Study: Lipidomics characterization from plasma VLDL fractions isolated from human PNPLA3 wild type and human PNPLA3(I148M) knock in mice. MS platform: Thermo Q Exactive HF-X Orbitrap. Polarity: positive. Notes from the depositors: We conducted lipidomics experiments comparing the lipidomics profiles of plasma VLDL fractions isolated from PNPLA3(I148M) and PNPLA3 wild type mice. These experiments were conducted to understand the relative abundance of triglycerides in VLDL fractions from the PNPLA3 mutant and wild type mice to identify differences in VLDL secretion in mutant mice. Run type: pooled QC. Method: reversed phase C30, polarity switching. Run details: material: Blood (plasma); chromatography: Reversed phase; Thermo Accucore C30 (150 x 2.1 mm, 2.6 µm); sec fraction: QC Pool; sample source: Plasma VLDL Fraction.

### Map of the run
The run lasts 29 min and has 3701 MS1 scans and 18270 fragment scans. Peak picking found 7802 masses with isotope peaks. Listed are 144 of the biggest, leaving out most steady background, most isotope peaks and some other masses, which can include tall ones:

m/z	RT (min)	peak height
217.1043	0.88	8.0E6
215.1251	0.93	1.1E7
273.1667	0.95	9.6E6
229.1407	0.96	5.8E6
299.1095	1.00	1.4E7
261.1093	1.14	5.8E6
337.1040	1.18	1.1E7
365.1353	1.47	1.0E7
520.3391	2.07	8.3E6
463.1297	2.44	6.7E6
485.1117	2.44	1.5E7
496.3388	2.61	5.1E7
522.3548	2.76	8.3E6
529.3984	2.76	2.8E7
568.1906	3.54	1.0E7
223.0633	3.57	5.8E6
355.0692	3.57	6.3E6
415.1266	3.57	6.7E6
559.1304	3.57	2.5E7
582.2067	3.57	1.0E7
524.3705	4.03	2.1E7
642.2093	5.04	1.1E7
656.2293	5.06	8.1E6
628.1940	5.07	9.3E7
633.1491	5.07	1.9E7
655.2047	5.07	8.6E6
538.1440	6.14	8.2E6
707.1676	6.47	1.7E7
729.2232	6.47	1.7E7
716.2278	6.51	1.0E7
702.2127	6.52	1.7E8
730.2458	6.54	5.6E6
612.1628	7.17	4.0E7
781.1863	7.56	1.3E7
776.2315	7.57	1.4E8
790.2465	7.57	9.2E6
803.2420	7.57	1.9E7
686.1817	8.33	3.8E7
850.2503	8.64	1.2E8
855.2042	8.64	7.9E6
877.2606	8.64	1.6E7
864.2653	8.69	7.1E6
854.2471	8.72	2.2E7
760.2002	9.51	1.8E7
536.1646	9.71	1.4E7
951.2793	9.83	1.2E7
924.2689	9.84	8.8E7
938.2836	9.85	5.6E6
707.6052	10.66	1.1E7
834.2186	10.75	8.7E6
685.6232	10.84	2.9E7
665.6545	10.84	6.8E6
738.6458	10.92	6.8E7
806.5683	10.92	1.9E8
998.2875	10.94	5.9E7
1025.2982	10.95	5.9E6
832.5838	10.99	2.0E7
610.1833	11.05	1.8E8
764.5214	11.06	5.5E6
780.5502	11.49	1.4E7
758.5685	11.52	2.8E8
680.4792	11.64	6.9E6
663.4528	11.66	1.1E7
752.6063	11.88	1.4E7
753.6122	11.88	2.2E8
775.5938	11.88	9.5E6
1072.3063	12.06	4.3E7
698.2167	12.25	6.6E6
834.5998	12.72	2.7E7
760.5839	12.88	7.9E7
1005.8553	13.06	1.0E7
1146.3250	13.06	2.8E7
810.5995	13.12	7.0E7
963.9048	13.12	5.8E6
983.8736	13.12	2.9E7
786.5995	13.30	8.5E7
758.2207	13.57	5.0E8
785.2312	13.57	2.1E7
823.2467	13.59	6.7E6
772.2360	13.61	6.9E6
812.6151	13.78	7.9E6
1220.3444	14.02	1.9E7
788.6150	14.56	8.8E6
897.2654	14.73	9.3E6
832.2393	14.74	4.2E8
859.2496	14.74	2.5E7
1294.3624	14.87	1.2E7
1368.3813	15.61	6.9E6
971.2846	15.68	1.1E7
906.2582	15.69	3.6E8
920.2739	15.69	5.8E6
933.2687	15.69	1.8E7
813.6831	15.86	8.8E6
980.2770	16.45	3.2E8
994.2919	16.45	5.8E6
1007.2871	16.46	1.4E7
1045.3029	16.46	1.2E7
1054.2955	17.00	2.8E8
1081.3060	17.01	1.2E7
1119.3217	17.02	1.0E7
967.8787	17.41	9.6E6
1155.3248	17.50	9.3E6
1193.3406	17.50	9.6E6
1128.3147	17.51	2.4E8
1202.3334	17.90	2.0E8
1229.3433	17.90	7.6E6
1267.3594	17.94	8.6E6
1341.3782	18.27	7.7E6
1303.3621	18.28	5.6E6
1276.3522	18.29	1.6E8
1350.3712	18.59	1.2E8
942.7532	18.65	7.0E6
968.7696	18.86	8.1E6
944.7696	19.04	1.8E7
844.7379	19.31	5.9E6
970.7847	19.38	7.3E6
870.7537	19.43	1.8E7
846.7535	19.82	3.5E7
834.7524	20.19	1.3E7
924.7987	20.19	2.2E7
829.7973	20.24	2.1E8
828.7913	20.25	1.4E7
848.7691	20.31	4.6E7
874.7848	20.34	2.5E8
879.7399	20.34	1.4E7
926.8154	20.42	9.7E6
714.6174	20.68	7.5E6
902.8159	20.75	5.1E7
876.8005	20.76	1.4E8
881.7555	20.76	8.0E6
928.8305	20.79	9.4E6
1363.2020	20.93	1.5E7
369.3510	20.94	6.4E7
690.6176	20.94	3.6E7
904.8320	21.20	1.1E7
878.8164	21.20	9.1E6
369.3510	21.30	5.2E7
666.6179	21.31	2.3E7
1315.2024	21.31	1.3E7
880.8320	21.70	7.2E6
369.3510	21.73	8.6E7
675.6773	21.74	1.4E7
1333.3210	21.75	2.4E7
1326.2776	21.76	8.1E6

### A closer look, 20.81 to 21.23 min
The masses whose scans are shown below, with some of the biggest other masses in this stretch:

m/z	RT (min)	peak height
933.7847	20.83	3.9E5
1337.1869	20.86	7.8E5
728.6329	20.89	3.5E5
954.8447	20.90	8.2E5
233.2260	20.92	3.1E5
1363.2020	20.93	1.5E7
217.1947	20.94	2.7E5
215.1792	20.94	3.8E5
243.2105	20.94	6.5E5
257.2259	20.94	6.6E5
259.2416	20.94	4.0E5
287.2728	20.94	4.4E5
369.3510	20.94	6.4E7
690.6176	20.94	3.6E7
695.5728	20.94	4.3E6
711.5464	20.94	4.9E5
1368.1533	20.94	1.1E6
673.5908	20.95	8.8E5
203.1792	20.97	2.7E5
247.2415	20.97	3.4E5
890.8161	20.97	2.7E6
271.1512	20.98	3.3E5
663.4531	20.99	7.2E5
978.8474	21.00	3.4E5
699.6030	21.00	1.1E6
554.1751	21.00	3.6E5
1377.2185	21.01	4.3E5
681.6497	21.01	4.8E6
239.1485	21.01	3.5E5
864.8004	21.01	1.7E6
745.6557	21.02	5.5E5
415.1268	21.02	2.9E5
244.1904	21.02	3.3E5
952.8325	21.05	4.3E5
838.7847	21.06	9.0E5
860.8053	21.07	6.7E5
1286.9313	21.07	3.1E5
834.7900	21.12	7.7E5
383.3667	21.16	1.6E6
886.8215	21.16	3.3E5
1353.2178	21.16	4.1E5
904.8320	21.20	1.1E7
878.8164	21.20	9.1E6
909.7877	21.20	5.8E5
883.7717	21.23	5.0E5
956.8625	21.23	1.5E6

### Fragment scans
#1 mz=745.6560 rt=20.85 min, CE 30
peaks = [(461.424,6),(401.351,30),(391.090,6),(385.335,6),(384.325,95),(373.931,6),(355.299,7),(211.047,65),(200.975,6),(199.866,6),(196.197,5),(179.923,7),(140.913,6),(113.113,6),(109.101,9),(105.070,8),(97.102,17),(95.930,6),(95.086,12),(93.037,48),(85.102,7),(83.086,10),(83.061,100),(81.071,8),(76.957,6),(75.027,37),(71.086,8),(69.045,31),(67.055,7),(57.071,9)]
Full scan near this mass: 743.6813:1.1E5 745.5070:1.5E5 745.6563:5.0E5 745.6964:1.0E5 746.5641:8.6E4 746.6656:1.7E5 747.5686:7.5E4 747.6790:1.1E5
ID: Fragments with one fitting formula: 109.101 C8H13+, 105.070 C8H9+, 97.102 C7H13+, 95.086 C7H11+, 85.102 C6H13+, 83.086 C6H11+, 83.061 C4H7N2+, 71.086 C5H11+, 67.055 C5H7+.

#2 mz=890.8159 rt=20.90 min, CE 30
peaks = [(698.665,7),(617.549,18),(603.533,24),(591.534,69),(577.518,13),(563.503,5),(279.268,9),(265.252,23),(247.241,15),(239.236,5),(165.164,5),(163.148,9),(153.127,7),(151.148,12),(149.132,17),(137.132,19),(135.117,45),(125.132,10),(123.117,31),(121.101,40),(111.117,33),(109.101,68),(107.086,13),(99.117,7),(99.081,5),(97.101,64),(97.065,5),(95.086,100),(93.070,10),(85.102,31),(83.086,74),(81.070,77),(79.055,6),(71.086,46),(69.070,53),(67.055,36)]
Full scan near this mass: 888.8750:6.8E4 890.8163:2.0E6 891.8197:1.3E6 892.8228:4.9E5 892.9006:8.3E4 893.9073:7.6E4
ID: [M+NH4]+ of TG 53:2, C56H104O6 (rule-based lipid annotation).
Peak assignments:
- m/z 698.665 C43H88NO5+ loss of C13H20O
- m/z 591.534 C38H71O4+
- m/z 577.518 C37H69O4+
- m/z 563.503 C36H67O4+
- m/z 279.268 C19H35O+
- m/z 247.241 C18H31+
- m/z 165.164 C12H21+
- m/z 163.148 C12H19+
- m/z 153.127 C10H17O+
- m/z 151.148 C11H19+
- m/z 149.132 C11H17+
- m/z 137.132 C10H17+
- m/z 135.117 C10H15+
- m/z 125.132 C9H17+
- m/z 123.117 C9H15+
- m/z 121.101 C9H13+
- m/z 111.117 C8H15+
- m/z 109.101 C8H13+
- m/z 107.086 C8H11+
- m/z 99.117 C7H15+
- m/z 99.081 C6H11O+
- m/z 97.101 C7H13+
- m/z 97.065 C6H9O+
- m/z 95.086 C7H11+
- m/z 93.070 C7H9+
- m/z 85.102 C6H13+
- m/z 83.086 C6H11+
- m/z 81.070 C6H9+
- m/z 79.055 C6H7+
- m/z 71.086 C5H11+
- m/z 69.070 C5H9+
- m/z 67.055 C5H7+

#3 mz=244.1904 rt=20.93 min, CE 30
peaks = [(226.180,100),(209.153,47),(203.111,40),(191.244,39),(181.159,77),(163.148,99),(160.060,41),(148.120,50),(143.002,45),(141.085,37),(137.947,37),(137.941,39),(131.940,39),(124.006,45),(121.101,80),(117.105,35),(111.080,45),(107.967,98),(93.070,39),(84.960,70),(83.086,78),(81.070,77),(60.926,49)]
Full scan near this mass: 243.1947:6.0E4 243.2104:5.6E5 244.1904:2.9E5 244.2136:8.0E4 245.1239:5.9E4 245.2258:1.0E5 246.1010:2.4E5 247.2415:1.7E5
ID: Ion formula C13H26NO3+; adduct and structure open.

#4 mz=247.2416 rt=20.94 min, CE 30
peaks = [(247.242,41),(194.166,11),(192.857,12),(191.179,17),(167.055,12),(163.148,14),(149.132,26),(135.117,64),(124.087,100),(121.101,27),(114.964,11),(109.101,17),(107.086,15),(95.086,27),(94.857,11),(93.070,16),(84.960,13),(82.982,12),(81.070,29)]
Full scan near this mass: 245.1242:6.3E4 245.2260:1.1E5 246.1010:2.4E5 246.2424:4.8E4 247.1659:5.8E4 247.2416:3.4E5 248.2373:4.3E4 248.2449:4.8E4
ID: Appears at about the same time as scan 2, which has this ion among its fragments, so it may be a piece formed before the scan. Without that clue: Ion formula C18H31+; adduct and structure open.
Peak assignments:
- m/z 247.242 C18H31+ precursor
- m/z 191.179 C14H23+ loss of C4H8
- m/z 163.148 C12H19+ loss of C6H12
- m/z 149.132 C11H17+ loss of C7H14
- m/z 135.117 C10H15+ loss of C8H16
- m/z 121.101 C9H13+ loss of C9H18
- m/z 109.101 C8H13+ loss of C10H18
- m/z 107.086 C8H11+ loss of C10H20
- m/z 95.086 C7H11+ loss of C11H20
- m/z 93.070 C7H9+ loss of C11H22
- m/z 81.070 C6H9+ loss of C12H22

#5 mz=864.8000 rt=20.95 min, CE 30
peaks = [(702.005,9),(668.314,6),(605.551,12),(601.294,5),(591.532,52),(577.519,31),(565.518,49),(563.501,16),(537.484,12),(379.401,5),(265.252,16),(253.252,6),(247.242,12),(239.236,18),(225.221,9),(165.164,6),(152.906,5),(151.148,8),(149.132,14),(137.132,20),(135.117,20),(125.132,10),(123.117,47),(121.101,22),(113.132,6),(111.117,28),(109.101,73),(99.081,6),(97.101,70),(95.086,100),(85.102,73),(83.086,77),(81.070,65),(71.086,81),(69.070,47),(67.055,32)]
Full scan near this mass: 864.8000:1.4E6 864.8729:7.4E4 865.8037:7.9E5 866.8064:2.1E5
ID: triacylglycerol; TG 51:1; C54H102O6; [M+NH4]+.
Peak assignments:
- m/z 605.551 C39H73O4+
- m/z 577.519 C37H69O4+
- m/z 565.518 C36H69O4+
- m/z 265.252 C18H33O+
- m/z 247.242 C18H31+
- m/z 225.221 C15H29O+
- m/z 165.164 C12H21+
- m/z 151.148 C11H19+
- m/z 149.132 C11H17+
- m/z 137.132 C10H17+
- m/z 135.117 C10H15+
- m/z 125.132 C9H17+
- m/z 123.117 C9H15+
- m/z 121.101 C9H13+
- m/z 113.132 C8H17+
- m/z 111.117 C8H15+
- m/z 109.101 C8H13+
- m/z 99.081 C6H11O+
- m/z 97.101 C7H13+
- m/z 95.086 C7H11+
- m/z 85.102 C6H13+
- m/z 83.086 C6H11+
- m/z 81.070 C6H9+
- m/z 71.086 C5H11+
- m/z 69.070 C5H9+
- m/z 67.055 C5H7+

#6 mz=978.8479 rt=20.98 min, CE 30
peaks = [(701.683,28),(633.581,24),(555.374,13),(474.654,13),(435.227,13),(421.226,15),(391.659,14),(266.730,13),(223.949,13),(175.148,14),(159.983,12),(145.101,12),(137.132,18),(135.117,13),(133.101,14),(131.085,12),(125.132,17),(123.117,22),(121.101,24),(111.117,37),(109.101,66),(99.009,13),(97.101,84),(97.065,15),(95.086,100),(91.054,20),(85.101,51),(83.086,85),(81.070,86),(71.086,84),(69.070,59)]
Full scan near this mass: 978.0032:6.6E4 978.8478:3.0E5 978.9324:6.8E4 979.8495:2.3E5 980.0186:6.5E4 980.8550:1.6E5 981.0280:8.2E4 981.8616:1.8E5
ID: Best ion formula, uncertain: C63H112NO6+.
Peak assignments:
- m/z 701.683 C47H89O3+
- m/z 633.581 C41H77O4+
- m/z 175.148 C13H19+
- m/z 145.101 C11H13+
- m/z 137.132 C10H17+
- m/z 135.117 C10H15+
- m/z 133.101 C10H13+
- m/z 131.085 C10H11+
- m/z 125.132 C9H17+
- m/z 123.117 C9H15+
- m/z 121.101 C9H13+
- m/z 111.117 C8H15+
- m/z 109.101 C8H13+
- m/z 97.101 C7H13+
- m/z 97.065 C6H9O+
- m/z 95.086 C7H11+
- m/z 91.054 C7H7+
- m/z 85.101 C6H13+
- m/z 83.086 C6H11+
- m/z 81.070 C6H9+
- m/z 71.086 C5H11+
- m/z 69.070 C5H9+

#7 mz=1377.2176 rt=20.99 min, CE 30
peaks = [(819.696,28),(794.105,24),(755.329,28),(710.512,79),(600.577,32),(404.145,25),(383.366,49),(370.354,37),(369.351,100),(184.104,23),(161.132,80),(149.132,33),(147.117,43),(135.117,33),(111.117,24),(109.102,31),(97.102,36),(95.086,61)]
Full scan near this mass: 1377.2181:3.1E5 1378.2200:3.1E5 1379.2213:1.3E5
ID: Fragments with one fitting formula: 161.132 C12H17+, 149.132 C11H17+, 147.117 C11H15+, 135.117 C10H15+, 111.117 C8H15+, 109.102 C8H13+, 97.102 C7H13+, 95.086 C7H11+.

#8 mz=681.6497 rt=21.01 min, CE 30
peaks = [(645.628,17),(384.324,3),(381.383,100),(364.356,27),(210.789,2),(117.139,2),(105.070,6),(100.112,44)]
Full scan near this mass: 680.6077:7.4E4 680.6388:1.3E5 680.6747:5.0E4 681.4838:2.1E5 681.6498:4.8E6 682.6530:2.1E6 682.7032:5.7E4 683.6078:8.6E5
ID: Ion formula C42H85N2O4+; adduct and structure open.

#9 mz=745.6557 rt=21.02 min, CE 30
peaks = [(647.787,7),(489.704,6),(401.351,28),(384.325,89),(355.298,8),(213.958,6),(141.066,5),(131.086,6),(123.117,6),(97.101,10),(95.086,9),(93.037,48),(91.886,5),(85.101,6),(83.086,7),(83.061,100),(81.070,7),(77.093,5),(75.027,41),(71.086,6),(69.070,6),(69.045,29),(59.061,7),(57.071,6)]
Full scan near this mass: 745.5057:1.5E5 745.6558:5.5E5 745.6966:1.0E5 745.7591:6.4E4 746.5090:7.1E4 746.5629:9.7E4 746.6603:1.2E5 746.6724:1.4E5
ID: Fragments with one fitting formula: 141.066 C6H9N2O2+, 131.086 C10H11+, 123.117 C9H15+, 97.101 C7H13+, 95.086 C7H11+, 85.101 C6H13+, 83.086 C6H11+, 83.061 C4H7N2+, 81.070 C6H9+, 71.086 C5H11+, 69.070 C5H9+, 69.045 C3H5N2+.

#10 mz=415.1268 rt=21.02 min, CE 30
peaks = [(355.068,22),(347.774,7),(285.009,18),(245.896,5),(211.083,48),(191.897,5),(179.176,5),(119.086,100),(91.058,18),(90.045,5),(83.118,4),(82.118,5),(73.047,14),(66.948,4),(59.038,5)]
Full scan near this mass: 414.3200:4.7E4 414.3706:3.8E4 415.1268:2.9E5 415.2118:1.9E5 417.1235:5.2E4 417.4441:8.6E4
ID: Likely siloxane background ion.

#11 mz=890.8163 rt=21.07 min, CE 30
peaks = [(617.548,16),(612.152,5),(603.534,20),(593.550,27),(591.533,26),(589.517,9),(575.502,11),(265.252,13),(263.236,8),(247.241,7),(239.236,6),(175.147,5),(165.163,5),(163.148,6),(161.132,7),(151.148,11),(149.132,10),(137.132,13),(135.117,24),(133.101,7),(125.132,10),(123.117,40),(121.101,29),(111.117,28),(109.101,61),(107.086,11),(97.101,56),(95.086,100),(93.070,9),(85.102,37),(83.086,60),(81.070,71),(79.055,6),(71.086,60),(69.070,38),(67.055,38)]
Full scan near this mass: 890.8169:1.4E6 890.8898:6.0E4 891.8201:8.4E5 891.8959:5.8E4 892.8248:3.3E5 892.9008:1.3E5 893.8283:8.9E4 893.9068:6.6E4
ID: triacylglycerol; TG 53:2; C56H104O6; [M+NH4]+.
Peak assignments:
- m/z 603.534 C39H71O4+
- m/z 593.550 C38H73O4+
- m/z 591.533 C38H71O4+
- m/z 239.236 C16H31O+
- m/z 175.147 C13H19+
- m/z 165.163 C12H21+
- m/z 163.148 C12H19+
- m/z 161.132 C12H17+
- m/z 151.148 C11H19+
- m/z 149.132 C11H17+
- m/z 137.132 C10H17+
- m/z 135.117 C10H15+
- m/z 133.101 C10H13+
- m/z 125.132 C9H17+
- m/z 123.117 C9H15+
- m/z 121.101 C9H13+
- m/z 111.117 C8H15+
- m/z 109.101 C8H13+
- m/z 107.086 C8H11+
- m/z 97.101 C7H13+
- m/z 95.086 C7H11+
- m/z 93.070 C7H9+
- m/z 85.102 C6H13+
- m/z 83.086 C6H11+
- m/z 81.070 C6H9+
- m/z 79.055 C6H7+
- m/z 71.086 C5H11+
- m/z 69.070 C5H9+
- m/z 67.055 C5H7+

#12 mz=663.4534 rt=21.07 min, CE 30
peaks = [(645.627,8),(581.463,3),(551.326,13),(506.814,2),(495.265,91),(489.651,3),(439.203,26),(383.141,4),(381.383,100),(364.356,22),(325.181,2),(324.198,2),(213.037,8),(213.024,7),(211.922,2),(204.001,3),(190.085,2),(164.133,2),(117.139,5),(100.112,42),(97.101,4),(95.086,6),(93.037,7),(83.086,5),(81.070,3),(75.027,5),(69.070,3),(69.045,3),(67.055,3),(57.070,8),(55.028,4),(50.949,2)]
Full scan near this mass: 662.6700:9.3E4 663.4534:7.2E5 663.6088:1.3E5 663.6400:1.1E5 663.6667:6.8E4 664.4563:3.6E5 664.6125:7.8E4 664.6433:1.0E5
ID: Likely formula C42H63O4P ([M+H]+, ion C42H64O4P+).

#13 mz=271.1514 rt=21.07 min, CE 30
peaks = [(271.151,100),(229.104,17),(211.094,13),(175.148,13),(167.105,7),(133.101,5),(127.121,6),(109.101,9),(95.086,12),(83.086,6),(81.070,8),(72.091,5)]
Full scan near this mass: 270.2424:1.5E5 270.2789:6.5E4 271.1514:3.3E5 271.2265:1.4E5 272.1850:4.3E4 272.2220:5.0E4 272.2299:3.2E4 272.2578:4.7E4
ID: Best ion formula, uncertain: C10H19N6O3+. The call may need more than this one scan.
Peak assignments:
- m/z 271.151 C10H19N6O3+ precursor
- m/z 229.104 C7H13N6O3+ loss of C3H6
- m/z 211.094 C7H11N6O2+ loss of C3H8O
- m/z 167.105 C6H11N6+ loss of C4H8O3
- m/z 83.086 C6H11+ loss of C4H8N6O3
- m/z 81.070 C6H9+ loss of C4H10N6O3

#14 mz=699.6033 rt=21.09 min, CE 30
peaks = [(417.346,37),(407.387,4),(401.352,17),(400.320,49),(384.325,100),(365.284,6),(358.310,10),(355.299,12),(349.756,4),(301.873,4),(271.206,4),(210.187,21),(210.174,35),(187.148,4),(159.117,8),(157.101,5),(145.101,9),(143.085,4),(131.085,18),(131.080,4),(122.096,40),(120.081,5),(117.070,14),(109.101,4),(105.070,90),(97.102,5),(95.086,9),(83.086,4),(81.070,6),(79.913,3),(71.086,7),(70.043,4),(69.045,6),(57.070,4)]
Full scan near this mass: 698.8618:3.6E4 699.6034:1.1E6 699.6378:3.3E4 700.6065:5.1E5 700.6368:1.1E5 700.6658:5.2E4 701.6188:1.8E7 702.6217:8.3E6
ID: Best ion formula, uncertain: C44H79N2O4+.
Chance of each structure for C44H78N2O4 [M+H]+:
- CCCCCCC(O)CC=CCCCCCCCC(=O)NCc1cccc(CNC(=O)CCCCCCCCCCC(O)CCCCCC)c1 (in silico), p=15%
- none of these, p=85%
Peak assignments:
- m/z 401.352 C26H45N2O+
- m/z 400.320 C26H42NO2+
- m/z 365.284 C26H37O+
- m/z 358.310 C24H40NO+
- m/z 355.299 C25H39O+
- m/z 187.148 C14H19+
- m/z 159.117 C12H15+
- m/z 157.101 C12H13+
- m/z 145.101 C11H13+
- m/z 143.085 C11H11+
- m/z 131.085 C10H11+
- m/z 122.096 C8H12N+
- m/z 120.081 C8H10N+
- m/z 117.070 C9H9+
- m/z 109.101 C8H13+
- m/z 105.070 C8H9+
- m/z 97.102 C7H13+
- m/z 95.086 C7H11+
- m/z 83.086 C6H11+
- m/z 81.070 C6H9+
- m/z 71.086 C5H11+
- m/z 69.045 C3H5N2+

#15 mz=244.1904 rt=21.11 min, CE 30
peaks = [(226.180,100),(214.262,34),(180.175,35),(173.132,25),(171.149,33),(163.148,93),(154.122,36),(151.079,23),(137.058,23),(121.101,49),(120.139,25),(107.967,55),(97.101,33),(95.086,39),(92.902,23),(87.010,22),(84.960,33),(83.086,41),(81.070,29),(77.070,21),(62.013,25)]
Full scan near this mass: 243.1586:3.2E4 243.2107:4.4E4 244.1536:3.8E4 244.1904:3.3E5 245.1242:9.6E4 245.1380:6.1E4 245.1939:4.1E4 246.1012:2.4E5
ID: Likely formula C13H25NO3 ([M+H]+, ion C13H26NO3+).
Chance of each structure for C13H25NO3 [M+H]+:
- N-Undecanoylglycine, CCCCCCCCCCC(=O)NCC(=O)O, p=43%
- none of these, p=57%
Peak assignments:
- m/z 226.180 C13H24NO2+ loss of H2O
- m/z 180.175 C12H22N+ loss of CH2O2 + H2O
- m/z 173.132 C13H17+
- m/z 163.148 C12H19+
- m/z 154.122 C9H16NO+ loss of C4H10O2
- m/z 121.101 C9H13+
- m/z 97.101 C7H13+ loss of C6H13NO3
- m/z 95.086 C7H11+ loss of C6H15NO3
- m/z 83.086 C6H11+ loss of C7H15NO3
- m/z 81.070 C6H9+ loss of C7H17NO3

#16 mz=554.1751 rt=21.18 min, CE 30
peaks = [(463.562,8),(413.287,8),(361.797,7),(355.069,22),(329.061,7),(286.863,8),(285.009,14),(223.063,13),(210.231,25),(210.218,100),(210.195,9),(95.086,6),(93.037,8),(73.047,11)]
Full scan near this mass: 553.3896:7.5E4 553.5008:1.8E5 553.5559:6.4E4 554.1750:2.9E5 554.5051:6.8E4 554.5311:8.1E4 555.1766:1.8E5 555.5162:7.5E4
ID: Likely siloxane background ion.

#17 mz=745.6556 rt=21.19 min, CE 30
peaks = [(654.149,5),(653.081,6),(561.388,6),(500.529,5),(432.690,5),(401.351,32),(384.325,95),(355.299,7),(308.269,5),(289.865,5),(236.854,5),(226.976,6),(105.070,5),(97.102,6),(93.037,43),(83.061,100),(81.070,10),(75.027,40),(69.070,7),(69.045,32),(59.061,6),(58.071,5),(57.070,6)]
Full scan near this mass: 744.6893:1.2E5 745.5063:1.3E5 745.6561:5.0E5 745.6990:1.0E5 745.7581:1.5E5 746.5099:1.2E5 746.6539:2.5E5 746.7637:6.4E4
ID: Fragments with one fitting formula: 105.070 C8H9+, 97.102 C7H13+, 83.061 C4H7N2+, 81.070 C6H9+, 69.070 C5H9+, 69.045 C3H5N2+, 59.061 C2H7N2+, 57.070 C4H9+.

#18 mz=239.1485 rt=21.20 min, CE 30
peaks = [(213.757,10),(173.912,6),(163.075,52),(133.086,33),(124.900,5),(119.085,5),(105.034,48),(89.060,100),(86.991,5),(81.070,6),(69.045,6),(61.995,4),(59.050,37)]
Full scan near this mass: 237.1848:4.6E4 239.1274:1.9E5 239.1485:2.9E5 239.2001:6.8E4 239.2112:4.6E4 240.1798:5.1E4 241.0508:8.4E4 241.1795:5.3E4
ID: Ion formula C10H23O6+; adduct and structure open. May be an in-source fragment.
Peak assignments:
- m/z 133.086 C6H13O3+ loss of C4H10O3
- m/z 119.085 C9H11+
- m/z 105.034 C7H5O+
- m/z 89.060 C4H9O2+ loss of C6H14O4
- m/z 81.070 C6H9+
- m/z 59.050 C3H7O+ loss of C7H16O5

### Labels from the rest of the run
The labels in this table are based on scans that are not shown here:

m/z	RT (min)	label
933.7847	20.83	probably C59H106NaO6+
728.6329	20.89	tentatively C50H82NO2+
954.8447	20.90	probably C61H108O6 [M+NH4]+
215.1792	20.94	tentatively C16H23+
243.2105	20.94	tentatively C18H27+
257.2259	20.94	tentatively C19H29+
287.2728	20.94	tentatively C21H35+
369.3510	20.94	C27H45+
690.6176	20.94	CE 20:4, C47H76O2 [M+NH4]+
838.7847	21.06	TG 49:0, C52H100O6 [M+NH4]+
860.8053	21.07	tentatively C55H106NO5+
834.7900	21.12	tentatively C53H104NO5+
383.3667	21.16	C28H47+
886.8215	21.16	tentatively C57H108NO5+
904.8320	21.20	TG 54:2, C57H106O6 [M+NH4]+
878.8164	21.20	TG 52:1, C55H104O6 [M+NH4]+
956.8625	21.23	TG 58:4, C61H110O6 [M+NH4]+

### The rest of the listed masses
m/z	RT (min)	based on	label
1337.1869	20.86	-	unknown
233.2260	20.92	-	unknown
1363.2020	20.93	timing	probably [2M+NH4]+ of the molecule that gives 690.6176 (CE 20:4)
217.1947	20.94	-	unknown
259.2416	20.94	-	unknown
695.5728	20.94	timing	probably [M+Na]+ of the molecule that gives 690.6176 (CE 20:4)
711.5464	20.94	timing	probably [M+K]+ of the molecule that gives 690.6176 (CE 20:4)
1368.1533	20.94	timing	probably [2M+Na]+ of the molecule that gives 690.6176 (CE 20:4)
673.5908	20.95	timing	probably [M+H]+ of the molecule that gives 690.6176 (CE 20:4)
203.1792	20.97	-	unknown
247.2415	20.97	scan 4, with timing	C18H31+, probably an in-source fragment of the molecule that gives 890.8161 (TG 53:2)
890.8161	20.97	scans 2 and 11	TG 53:2, C56H104O6 [M+NH4]+
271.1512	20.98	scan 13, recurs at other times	tentatively C10H19N6O3+ (perhaps background, or a peak's tail)
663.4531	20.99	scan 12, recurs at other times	probably C42H63O4P [M+H]+ (perhaps background, or a peak's tail)
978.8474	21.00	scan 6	tentatively C63H112NO6+
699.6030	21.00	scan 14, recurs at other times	tentatively C44H79N2O4+ (perhaps background, or a peak's tail)
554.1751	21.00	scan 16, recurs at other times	probably a siloxane background ion (perhaps background, or a peak's tail)
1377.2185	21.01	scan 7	unknown
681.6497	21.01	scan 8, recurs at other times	probably C42H85N2O4+ (perhaps background, or a peak's tail)
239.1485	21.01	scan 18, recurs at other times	C10H23O6+ (perhaps background, or a peak's tail)
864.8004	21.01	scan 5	TG 51:1, C54H102O6 [M+NH4]+
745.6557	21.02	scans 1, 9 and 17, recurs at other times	unknown (perhaps background, or a peak's tail)
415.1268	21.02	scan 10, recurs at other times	probably a siloxane background ion (perhaps background, or a peak's tail)
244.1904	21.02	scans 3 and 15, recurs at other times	probably C13H25NO3 [M+H]+ (perhaps background, or a peak's tail)
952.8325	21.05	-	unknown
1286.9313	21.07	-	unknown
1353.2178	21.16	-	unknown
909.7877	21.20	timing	probably [M+Na]+ of the molecule that gives 904.8320 (TG 54:2)
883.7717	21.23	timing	probably [M+Na]+ of the molecule that gives 878.8164 (TG 52:1)

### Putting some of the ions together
- At 20.94 min, 6 masses probably come from one molecule, CE 20:4 (C47H76O2): 690.6176 [M+NH4]+, 673.5908 [M+H]+, 695.5728 [M+Na]+, 711.5464 [M+K]+, 1368.1533 [2M+Na]+ and 1363.2020 [2M+NH4]+.
- At 20.97 min, 2 masses probably come from one molecule, TG 53:2 (C56H104O6): 890.8161 [M+NH4]+ and 247.2415 fragment.
- At 21.20 min, 2 masses probably come from one molecule, TG 54:2 (C57H106O6): 904.8320 [M+NH4]+ and 909.7877 [M+Na]+.
- At 21.20 min, 2 masses probably come from one molecule, TG 52:1 (C55H104O6): 878.8164 [M+NH4]+ and 883.7717 [M+Na]+.